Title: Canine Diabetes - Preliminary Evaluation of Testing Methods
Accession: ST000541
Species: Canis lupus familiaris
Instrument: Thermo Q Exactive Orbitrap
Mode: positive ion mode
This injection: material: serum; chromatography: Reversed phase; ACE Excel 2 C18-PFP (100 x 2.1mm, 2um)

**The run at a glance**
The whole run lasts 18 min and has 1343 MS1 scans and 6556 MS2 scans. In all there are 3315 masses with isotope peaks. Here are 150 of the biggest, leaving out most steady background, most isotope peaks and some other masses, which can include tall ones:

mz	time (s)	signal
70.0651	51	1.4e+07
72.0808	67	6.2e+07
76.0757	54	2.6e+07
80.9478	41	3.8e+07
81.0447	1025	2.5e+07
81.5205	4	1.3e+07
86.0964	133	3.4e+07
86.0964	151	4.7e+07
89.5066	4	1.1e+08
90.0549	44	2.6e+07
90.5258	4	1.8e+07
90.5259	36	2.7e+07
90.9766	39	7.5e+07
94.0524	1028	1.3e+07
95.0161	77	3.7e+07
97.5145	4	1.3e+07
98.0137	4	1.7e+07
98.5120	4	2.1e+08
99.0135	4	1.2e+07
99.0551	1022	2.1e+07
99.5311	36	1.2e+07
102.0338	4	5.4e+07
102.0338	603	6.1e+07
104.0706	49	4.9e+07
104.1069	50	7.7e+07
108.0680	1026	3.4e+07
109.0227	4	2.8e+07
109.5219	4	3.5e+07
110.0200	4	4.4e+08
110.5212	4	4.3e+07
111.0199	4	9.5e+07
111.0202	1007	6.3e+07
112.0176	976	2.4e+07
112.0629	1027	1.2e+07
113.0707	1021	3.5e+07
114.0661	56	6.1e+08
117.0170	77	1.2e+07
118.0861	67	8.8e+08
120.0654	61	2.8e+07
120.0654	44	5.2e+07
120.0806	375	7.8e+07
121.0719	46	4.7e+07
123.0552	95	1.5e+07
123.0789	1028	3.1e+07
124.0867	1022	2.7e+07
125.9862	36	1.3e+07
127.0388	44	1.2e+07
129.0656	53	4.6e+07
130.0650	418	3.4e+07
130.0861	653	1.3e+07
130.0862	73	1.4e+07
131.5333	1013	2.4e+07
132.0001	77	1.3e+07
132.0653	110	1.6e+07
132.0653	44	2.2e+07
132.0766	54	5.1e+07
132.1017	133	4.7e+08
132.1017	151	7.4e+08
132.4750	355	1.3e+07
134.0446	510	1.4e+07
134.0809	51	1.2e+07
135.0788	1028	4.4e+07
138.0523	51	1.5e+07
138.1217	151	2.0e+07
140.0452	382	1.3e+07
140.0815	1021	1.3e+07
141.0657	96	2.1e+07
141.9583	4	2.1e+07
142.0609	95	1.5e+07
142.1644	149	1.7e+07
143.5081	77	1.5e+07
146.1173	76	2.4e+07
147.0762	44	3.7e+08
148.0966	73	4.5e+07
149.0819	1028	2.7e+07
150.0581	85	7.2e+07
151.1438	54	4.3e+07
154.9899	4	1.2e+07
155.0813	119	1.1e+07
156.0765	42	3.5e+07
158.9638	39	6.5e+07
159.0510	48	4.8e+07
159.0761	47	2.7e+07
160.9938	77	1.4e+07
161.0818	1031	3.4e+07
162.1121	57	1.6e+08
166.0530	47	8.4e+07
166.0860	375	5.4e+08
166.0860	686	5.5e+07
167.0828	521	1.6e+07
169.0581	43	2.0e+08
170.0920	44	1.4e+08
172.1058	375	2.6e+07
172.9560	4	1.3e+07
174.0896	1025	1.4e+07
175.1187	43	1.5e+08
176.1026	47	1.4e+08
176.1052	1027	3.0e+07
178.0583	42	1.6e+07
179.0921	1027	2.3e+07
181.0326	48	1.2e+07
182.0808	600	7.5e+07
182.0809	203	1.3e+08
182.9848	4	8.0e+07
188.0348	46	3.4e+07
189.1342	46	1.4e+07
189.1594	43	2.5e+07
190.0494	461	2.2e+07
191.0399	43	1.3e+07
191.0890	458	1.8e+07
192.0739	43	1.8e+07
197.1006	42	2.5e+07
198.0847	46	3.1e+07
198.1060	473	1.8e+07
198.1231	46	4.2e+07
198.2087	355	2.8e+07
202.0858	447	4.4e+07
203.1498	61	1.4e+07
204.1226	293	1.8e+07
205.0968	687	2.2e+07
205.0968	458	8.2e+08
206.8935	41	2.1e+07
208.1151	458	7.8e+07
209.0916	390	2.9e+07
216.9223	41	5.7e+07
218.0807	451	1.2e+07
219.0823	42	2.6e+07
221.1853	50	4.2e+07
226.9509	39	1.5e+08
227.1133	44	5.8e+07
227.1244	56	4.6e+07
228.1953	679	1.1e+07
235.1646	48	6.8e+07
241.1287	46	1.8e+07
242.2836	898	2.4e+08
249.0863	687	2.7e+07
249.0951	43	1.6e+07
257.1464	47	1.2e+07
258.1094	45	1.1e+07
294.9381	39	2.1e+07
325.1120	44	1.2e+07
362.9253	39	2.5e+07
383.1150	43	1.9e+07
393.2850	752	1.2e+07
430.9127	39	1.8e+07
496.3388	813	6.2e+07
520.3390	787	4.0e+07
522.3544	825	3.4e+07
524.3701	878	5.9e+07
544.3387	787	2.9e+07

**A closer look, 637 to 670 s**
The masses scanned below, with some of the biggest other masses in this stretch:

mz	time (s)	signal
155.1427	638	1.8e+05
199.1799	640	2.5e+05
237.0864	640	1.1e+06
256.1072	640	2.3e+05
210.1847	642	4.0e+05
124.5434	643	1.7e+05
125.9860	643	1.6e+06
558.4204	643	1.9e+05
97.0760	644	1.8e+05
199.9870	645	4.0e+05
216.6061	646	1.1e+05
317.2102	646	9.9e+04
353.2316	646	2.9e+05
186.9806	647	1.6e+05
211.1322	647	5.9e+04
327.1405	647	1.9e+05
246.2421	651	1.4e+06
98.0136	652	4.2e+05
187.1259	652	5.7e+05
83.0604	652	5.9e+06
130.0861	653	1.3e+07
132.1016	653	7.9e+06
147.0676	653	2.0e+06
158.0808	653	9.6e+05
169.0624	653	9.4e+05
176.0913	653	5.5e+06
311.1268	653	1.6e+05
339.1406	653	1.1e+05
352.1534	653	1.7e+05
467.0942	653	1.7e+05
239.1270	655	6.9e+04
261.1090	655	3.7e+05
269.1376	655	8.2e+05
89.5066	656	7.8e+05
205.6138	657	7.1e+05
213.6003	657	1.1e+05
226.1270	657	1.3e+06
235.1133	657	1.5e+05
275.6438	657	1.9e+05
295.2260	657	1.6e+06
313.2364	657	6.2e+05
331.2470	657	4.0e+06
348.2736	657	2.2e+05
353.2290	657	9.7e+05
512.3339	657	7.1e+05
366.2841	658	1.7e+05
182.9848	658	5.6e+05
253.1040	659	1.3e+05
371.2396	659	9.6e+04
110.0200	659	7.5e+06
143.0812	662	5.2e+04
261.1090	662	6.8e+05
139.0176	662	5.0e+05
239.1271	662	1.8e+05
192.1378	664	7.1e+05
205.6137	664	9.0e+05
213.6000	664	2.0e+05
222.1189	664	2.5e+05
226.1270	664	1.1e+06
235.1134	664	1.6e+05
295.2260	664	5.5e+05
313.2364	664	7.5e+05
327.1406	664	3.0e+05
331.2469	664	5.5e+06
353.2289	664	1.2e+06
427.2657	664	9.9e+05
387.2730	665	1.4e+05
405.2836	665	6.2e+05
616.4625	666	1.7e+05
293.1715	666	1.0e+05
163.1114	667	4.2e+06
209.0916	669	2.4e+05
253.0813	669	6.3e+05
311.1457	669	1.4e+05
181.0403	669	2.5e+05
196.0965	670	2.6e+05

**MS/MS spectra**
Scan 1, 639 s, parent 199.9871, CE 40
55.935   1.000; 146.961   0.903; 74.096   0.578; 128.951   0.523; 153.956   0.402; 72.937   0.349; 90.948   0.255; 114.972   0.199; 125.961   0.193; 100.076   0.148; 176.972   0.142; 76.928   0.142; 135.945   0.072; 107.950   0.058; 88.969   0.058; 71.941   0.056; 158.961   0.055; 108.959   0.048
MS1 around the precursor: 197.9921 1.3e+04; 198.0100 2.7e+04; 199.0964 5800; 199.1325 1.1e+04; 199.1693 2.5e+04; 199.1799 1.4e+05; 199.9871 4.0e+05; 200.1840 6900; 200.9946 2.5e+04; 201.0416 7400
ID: Likely inorganic or metal-containing ion.

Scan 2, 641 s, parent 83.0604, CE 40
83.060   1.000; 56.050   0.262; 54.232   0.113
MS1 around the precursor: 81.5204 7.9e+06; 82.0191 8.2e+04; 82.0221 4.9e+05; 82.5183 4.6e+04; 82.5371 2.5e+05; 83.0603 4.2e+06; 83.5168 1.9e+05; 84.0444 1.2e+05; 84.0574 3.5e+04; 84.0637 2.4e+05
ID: Tentative composition C4H7N2+. Another ion of the same compound would help confirm this.
Fragment ions:
- m/z 56.050 C3H6N+
- m/z 83.060 C4H7N2+ precursor

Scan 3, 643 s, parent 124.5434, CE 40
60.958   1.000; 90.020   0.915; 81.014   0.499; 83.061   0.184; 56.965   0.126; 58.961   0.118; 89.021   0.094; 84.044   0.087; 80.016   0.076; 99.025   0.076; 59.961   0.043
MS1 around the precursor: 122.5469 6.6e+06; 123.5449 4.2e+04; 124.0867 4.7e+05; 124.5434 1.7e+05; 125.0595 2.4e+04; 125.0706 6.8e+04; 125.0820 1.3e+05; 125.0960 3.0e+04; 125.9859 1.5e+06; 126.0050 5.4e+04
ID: Not annotated. The spectrum may be mixed.

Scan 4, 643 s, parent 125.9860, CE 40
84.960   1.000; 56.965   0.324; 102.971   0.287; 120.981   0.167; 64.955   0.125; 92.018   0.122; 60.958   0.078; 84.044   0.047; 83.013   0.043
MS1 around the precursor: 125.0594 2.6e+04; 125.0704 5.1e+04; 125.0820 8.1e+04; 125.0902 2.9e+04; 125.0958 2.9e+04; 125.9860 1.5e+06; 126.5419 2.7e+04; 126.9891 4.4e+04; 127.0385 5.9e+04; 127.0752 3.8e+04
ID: Likely inorganic or metal-containing ion.

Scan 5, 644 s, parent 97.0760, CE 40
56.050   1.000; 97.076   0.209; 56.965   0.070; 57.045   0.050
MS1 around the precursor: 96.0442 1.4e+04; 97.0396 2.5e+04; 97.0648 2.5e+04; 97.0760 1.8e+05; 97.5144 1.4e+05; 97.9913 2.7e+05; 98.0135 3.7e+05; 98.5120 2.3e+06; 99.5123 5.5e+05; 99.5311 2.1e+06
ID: Ion formula C5H9N2+; adduct and structure open.
Fragment ions:
- m/z 56.050 C3H6N+
- m/z 57.045 C2H5N2+
- m/z 97.076 C5H9N2+ precursor

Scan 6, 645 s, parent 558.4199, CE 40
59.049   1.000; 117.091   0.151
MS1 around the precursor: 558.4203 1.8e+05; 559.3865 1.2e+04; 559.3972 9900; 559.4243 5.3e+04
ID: PPG (9), CC(O)COC(C)COC(C)COC(C)COC(C)COC(C)COC(C)COC(C)COC(C)CO; C27H56O10, [M+NH4]+. No standard was run.
Fragment ions:
- m/z 59.049 C3H7O+
- m/z 117.091 C6H13O2+
Candidates for C27H56O10 [M+NH4]+, with the chance of each:
- PPG (9), CC(O)COC(C)COC(C)COC(C)COC(C)COC(C)COC(C)COC(C)COC(C)CO (0.97)
- something else (0.03)

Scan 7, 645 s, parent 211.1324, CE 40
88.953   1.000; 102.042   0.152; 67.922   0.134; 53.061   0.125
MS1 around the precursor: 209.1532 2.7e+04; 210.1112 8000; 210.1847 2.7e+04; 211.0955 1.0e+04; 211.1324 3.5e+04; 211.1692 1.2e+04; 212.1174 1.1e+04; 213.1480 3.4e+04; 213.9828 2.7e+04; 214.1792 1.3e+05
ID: Tentative composition C12H19O3+. Some main peaks are unassigned, so the spectrum may be mixed.

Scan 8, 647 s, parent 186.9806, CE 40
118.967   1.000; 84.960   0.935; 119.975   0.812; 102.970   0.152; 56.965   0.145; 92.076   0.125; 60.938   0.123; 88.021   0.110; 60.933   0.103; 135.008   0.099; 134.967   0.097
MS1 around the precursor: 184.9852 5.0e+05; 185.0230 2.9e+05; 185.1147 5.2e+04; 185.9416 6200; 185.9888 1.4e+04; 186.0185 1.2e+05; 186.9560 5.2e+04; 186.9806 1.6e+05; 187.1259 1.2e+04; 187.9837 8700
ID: Likely inorganic or metal-containing ion.

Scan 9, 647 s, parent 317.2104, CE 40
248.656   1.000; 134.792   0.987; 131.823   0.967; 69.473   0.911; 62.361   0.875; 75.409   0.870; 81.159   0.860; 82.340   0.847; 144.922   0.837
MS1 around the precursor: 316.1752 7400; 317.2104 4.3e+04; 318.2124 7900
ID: Ion formula C20H29O3+; adduct and structure open. A better scan would help confirm this. Some main peaks are unassigned, so the spectrum may be mixed.

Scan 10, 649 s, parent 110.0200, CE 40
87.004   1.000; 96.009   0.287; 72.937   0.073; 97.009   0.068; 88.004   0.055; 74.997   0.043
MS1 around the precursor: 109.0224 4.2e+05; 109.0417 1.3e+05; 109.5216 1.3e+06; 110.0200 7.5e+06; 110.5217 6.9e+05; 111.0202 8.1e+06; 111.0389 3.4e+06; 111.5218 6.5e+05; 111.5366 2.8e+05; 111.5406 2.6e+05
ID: Likely inorganic or metal-containing ion.

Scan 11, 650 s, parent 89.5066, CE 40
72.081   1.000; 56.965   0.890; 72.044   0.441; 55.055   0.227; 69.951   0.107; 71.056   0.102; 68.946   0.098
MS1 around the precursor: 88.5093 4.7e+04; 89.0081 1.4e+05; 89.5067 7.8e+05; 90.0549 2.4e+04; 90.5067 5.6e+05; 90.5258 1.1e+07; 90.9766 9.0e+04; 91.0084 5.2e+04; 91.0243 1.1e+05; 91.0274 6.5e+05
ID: Unassigned.

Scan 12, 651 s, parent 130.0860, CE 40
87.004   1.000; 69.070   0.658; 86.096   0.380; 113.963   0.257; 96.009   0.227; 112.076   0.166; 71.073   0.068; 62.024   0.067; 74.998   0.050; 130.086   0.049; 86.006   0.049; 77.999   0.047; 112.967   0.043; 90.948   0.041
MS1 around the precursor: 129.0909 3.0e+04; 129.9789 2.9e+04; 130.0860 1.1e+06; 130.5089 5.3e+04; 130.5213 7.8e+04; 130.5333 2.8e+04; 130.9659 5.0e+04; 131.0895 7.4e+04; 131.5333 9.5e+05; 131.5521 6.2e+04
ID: Likely formula C6H11NO2 ([M+H]+, ion C6H12NO2+). Some main peaks are unassigned, so the spectrum may be mixed.

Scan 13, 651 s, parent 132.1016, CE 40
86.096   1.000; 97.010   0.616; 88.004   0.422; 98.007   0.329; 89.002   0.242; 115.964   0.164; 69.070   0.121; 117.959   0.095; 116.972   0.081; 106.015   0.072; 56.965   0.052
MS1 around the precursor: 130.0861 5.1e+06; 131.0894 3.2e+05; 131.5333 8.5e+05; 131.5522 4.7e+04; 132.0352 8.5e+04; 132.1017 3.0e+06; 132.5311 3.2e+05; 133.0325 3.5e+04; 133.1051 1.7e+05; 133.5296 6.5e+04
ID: Likely formula C6H13NO2 ([M+H]+, ion C6H14NO2+). Some main peaks are unassigned, so the spectrum may be mixed.

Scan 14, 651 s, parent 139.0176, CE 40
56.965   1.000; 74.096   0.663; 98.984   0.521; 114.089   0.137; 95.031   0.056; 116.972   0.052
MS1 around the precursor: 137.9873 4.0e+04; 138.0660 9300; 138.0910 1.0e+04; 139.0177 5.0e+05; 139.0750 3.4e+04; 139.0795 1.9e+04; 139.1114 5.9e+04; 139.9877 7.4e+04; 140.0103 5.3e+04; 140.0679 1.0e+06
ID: Likely inorganic or metal-containing ion.

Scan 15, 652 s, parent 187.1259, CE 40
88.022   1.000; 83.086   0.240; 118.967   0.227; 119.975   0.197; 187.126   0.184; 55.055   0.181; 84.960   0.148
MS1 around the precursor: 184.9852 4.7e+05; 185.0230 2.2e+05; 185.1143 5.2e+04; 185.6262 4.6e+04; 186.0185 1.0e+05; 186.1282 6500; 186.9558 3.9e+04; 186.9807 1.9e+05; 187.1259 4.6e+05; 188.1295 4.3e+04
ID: [M+H]+ of C9H18N2S, probably 3-cyclohexyl-1,1-dimethylthiourea, CN(C)C(=S)NC1CCCCC1.
Fragment ions:
- m/z 55.055 C4H7+
- m/z 83.086 C6H11+ from *C1CCCCC1
- m/z 88.022 C3H6NS+
- m/z 187.126 C9H19N2S+ precursor
Candidates for C9H18N2S [M+H]+, with the chance of each:
- 3-cyclohexyl-1,1-dimethylthiourea, CN(C)C(=S)NC1CCCCC1 (0.72)
- something else (0.28)

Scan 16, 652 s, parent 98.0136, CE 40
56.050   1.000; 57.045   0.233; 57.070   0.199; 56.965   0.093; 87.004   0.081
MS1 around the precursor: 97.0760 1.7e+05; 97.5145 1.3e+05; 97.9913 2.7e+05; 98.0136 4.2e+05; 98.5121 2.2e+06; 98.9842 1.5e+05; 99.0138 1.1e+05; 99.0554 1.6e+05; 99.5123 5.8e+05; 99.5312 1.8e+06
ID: Unknown. The spectrum may be mixed.

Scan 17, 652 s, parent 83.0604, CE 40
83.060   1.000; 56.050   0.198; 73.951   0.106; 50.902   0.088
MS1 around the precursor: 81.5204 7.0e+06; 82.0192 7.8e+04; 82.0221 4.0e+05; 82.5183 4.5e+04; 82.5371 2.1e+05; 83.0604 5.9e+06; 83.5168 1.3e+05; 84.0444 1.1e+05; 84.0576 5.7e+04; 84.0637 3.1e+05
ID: Tentative composition C4H7N2+.
Fragment ions:
- m/z 56.050 C3H6N+
- m/z 83.060 C4H7N2+ precursor
Candidates for C4H6N2 [M+H]+, with the chance of each:
- Fomepizole, Cc1cn[nH]c1 (0.41)
- 1-Methylimidazole, Cn1ccnc1 (0.04)
- something else (0.55)

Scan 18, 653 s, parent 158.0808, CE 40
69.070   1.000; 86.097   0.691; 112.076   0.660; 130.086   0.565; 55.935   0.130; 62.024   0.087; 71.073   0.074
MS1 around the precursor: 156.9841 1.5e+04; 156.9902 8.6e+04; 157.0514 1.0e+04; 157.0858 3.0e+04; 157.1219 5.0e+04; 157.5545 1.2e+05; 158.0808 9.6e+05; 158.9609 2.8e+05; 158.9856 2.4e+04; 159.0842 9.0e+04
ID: Likely formula C7H11NO3 ([M+H]+, ion C7H12NO3+). Class: Carboxylic acids and derivatives.
Fragment ions:
- m/z 62.024 CH4NO2+
- m/z 69.070 C5H9+
- m/z 86.097 C5H12N+
- m/z 112.076 C6H10NO+
- m/z 130.086 C6H12NO2+
Candidates for C7H11NO3 [M+H]+, with the chance of each:
- 4-butan-2-yl-1,3-oxazolidine-2,5-dione, CCC(C)C1NC(=O)OC1=O (0.08)
- 4-tert-butyl-1,3-oxazolidine-2,5-dione, CC(C)(C)C1NC(=O)OC1=O (0.06)
- something else (0.86)

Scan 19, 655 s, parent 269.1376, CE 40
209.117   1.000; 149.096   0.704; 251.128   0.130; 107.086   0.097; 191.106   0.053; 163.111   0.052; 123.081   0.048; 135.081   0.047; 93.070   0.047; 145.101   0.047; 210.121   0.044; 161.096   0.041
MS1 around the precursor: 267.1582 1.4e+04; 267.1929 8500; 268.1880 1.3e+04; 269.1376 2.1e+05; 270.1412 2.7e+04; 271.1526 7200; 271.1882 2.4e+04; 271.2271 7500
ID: Ion formula C14H21O5+; adduct and structure open.
Fragment ions:
- m/z 93.070 C7H9+
- m/z 107.086 C8H11+
- m/z 123.081 C8H11O+
- m/z 135.081 C9H11O+
- m/z 145.101 C11H13+
- m/z 149.096 C10H13O+
- m/z 161.096 C11H13O+
- m/z 163.111 C11H15O+
- m/z 191.106 C12H15O2+
- m/z 209.117 C12H17O3+
- m/z 251.128 C14H19O4+

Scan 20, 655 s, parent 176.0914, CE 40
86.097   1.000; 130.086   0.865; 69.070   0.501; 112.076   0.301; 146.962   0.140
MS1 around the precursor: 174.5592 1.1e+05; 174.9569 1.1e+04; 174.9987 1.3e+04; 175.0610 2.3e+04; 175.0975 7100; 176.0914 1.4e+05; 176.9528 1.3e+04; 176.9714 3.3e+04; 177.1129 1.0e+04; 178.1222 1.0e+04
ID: Likely formula C7H13NO4 ([M+H]+, ion C7H14NO4+).
Fragment ions:
- m/z 69.070 C5H9+
- m/z 86.097 C5H12N+
- m/z 112.076 C6H10NO+
- m/z 130.086 C6H12NO2+

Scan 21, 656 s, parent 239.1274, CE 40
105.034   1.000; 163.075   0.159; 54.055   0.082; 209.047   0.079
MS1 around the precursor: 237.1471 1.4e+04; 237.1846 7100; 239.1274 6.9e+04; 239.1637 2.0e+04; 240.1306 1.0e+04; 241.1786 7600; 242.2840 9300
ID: Ion formula C13H19O4+; adduct and structure open.
Fragment ions:
- m/z 105.034 C7H5O+
- m/z 163.075 C10H11O2+
Candidates for C13H18O4 [M+H]+, with the chance of each:
- 2-(2-hydroxypropoxy)propyl benzoate, CC(O)COC(C)COC(=O)c1ccccc1 (0.12)
- 2-(1-hydroxypropan-2-yloxy)propyl benzoate, CC(CO)OC(C)COC(=O)c1ccccc1 (0.05)
- 1-(2-hydroxypropoxy)propan-2-yl benzoate, CC(O)COCC(C)OC(=O)c1ccccc1 (0.03)
- something else (0.80)

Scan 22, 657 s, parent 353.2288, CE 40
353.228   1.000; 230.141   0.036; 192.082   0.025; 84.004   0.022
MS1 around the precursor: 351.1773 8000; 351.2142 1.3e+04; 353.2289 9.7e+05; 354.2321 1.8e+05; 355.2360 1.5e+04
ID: Ion formula C18H34NaO5+; adduct and structure open. Another ion of the same compound would help confirm this.

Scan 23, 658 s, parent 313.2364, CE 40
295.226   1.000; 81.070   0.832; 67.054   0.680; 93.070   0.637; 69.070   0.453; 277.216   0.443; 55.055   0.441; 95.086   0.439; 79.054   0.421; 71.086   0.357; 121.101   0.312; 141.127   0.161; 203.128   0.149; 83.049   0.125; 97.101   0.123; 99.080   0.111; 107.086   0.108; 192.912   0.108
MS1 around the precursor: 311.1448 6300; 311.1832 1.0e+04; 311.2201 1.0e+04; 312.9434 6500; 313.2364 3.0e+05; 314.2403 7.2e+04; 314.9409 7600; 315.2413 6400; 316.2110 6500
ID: Ion formula C18H33O4+; adduct and structure open.
Fragment ions:
- m/z 55.055 C4H7+
- m/z 67.054 C5H7+
- m/z 69.070 C5H9+
- m/z 71.086 C5H11+
- m/z 79.054 C6H7+
- m/z 81.070 C6H9+
- m/z 83.049 C5H7O+
- m/z 93.070 C7H9+
- m/z 95.086 C7H11+
- m/z 97.101 C7H13+
- m/z 99.080 C6H11O+
- m/z 107.086 C8H11+
- m/z 121.101 C9H13+
- m/z 141.127 C9H17O+
- m/z 203.128 C10H19O4+
- m/z 277.216 C18H29O2+
- m/z 295.226 C18H31O3+

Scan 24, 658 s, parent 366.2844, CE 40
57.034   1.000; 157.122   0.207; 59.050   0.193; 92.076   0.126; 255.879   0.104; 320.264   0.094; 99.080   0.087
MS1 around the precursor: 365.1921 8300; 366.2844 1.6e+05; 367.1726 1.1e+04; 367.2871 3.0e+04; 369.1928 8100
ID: Likely formula C18H36O6 ([M+NH4]+, ion C18H40NO6+).
Fragment ions:
- m/z 57.034 C3H5O+
- m/z 59.050 C3H7O+
- m/z 99.080 C6H11O+
- m/z 157.122 C9H17O2+
Candidates for C18H36O6 [M+NH4]+, with the chance of each:
- C=CCOCC(C)OCC(C)OCC(C)OCC(C)OCC(C)O (0.38)
- C=CCOC(C)COC(C)COC(C)COC(C)COC(C)CO (0.17)
- CC1COC(C)COC(C)COC(C)COC(C)COC(C)CO1 (0.16)
- something else (0.29)

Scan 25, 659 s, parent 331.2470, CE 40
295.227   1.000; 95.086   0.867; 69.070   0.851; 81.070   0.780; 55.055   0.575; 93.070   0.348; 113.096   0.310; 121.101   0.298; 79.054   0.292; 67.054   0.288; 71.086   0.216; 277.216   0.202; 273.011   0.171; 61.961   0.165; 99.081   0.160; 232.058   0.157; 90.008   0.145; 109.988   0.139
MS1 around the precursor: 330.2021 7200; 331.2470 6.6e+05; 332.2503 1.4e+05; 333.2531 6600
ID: Likely formula C18H34O5 ([M+H]+, ion C18H35O5+).
Fragment ions:
- m/z 55.055 C4H7+
- m/z 67.054 C5H7+
- m/z 69.070 C5H9+
- m/z 71.086 C5H11+
- m/z 79.054 C6H7+
- m/z 81.070 C6H9+
- m/z 93.070 C7H9+
- m/z 95.086 C7H11+
- m/z 99.081 C6H11O+
- m/z 113.096 C7H13O+
- m/z 121.101 C9H13+
- m/z 277.216 C18H29O2+
- m/z 295.227 C18H31O3+

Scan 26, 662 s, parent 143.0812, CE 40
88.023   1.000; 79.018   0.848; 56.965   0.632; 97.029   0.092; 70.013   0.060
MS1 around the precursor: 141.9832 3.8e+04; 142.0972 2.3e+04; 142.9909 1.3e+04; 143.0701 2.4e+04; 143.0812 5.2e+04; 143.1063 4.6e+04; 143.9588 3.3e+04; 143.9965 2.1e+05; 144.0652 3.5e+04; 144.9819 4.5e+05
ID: Tentative composition C6H11N2O2+. The call may need more than this one scan. Some main peaks are unassigned, so the spectrum may be mixed. The spectrum may be mixed.

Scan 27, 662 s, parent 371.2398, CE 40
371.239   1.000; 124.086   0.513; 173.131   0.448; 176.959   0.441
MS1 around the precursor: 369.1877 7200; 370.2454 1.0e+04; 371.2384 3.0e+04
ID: Ion formula C18H36NaO6+; adduct and structure open. Another ion of the same compound would help confirm this.

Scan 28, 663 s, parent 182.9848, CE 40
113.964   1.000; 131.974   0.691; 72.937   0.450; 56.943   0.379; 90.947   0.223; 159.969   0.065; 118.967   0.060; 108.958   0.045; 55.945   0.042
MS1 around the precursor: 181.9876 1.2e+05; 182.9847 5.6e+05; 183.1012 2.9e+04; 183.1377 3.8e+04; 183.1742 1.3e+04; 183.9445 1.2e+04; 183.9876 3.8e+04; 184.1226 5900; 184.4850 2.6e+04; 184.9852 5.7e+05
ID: Likely inorganic or metal-containing ion.

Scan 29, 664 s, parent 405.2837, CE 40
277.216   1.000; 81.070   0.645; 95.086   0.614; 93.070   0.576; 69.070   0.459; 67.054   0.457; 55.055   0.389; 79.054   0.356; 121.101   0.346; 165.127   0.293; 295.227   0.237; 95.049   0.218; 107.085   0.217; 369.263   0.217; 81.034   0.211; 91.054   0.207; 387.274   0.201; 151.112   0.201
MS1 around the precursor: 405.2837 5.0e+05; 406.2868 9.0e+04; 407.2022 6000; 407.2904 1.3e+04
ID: Likely formula C21H40O7 ([M+H]+, ion C21H41O7+). Class: Fatty Acyls.
Fragment ions:
- m/z 55.055 C4H7+
- m/z 67.054 C5H7+
- m/z 69.070 C5H9+
- m/z 79.054 C6H7+
- m/z 81.034 C5H5O+
- m/z 81.070 C6H9+
- m/z 91.054 C7H7+
- m/z 93.070 C7H9+
- m/z 95.049 C6H7O+
- m/z 95.086 C7H11+
- m/z 107.085 C8H11+
- m/z 121.101 C9H13+
- m/z 151.112 C10H15O+
- m/z 165.127 C11H17O+
- m/z 277.216 C18H29O2+
- m/z 295.227 C18H31O3+
- m/z 369.263 C21H37O5+
- m/z 387.274 C21H39O6+

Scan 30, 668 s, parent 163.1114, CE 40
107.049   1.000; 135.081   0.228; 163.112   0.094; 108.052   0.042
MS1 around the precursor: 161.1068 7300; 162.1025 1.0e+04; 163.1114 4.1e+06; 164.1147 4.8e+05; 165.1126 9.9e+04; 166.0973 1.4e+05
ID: Ion formula C11H15O+; adduct and structure open.
Fragment ions:
- m/z 107.049 C7H7O+
- m/z 135.081 C9H11O+
- m/z 163.112 C11H15O+ precursor

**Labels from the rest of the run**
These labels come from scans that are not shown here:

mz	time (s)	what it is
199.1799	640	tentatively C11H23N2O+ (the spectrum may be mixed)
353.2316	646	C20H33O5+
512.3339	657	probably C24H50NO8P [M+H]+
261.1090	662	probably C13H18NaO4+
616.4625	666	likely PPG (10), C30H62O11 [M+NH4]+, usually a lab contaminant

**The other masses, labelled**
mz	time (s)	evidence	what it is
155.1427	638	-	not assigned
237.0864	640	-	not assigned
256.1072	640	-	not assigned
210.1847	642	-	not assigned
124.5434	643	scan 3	not assigned
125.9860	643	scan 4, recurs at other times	probably an inorganic or metal-containing ion (perhaps background, or a peak's tail)
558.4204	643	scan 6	PPG (9), C27H56O10 [M+NH4]+, usually a lab contaminant
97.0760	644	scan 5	C5H9N2+
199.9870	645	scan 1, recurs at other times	probably an inorganic or metal-containing ion (perhaps background, or a peak's tail)
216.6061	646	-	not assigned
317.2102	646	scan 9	probably C20H29O3+ (the spectrum may be mixed)
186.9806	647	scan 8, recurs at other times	probably an inorganic or metal-containing ion (perhaps background, or a peak's tail)
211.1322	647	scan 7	tentatively C12H19O3+ (the spectrum may be mixed)
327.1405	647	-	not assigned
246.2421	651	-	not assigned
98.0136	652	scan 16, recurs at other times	not assigned (perhaps background, or a peak's tail)
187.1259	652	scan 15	likely 3-cyclohexyl-1,1-dimethylthiourea, C9H18N2S [M+H]+
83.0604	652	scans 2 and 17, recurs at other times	tentatively C4H7N2+ (perhaps background, or a peak's tail)
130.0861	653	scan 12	probably C6H11NO2 [M+H]+ (the spectrum may be mixed)
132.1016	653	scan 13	probably C6H13NO2 [M+H]+ (the spectrum may be mixed)
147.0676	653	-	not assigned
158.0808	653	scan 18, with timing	probably [M+H-H2O]+ of the molecule that gives 176.0913 (C7H13NO4)
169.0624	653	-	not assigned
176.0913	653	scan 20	probably C7H13NO4 [M+H]+
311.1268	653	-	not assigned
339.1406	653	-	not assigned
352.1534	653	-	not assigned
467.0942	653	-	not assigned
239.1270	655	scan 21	C13H19O4+
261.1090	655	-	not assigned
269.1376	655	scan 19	C14H21O5+
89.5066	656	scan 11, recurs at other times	not assigned (perhaps background, or a peak's tail)
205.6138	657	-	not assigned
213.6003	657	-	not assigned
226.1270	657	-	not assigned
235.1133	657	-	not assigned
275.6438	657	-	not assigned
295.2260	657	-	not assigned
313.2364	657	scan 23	C18H33O4+
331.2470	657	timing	probably [M+H]+ of the molecule that gives 353.2290 (C18H34O5)
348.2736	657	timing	probably [M+NH4]+ of the molecule that gives 353.2290 (C18H34O5)
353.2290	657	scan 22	probably C18H34NaO5+, which with 331.2470 and 348.2736 fits [M+Na]+ of C18H34O5
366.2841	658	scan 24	probably C18H36O6 [M+NH4]+
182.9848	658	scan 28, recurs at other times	probably an inorganic or metal-containing ion (perhaps background, or a peak's tail)
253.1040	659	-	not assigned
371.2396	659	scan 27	probably C18H36NaO6+
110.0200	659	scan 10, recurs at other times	probably an inorganic or metal-containing ion (perhaps background, or a peak's tail)
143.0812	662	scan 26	tentatively C6H11N2O2+ (the spectrum may be mixed)
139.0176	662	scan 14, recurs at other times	probably an inorganic or metal-containing ion (perhaps background, or a peak's tail)
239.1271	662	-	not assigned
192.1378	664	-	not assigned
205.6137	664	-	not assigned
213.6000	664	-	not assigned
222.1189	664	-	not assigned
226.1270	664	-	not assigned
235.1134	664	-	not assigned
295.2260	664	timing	probably [M+H-2H2O]+ of the molecule that gives 331.2469 (C18H34O5)
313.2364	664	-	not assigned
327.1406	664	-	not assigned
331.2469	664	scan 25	probably C18H34O5 [M+H]+
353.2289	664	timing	probably [M+Na]+ of the molecule that gives 331.2469 (C18H34O5)
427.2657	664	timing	probably [M+Na]+ of the molecule that gives 405.2836 (C21H40O7)
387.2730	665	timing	probably [M+H-H2O]+ of the molecule that gives 405.2836 (C21H40O7)
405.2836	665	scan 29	probably C21H40O7 [M+H]+
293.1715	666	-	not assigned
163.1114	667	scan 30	C11H15O+
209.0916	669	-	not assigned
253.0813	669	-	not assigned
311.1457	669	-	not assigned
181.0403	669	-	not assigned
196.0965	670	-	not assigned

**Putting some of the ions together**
- At 653 s, 2 masses probably come from one molecule, C7H13NO4: 176.0913 [M+H]+ and 158.0808 [M+H-H2O]+.
- At 657 s, 3 masses probably come from one molecule, C18H34O5: 353.2290 [M+Na]+, 331.2470 [M+H]+ and 348.2736 [M+NH4]+.
- At 664 s, 3 masses probably come from one molecule, C18H34O5: 331.2469 [M+H]+, 353.2289 [M+Na]+ and 295.2260 [M+H-2H2O]+.
- At 665 s, 3 masses probably come from one molecule, C21H40O7: 405.2836 [M+H]+, 427.2657 [M+Na]+ and 387.2730 [M+H-H2O]+.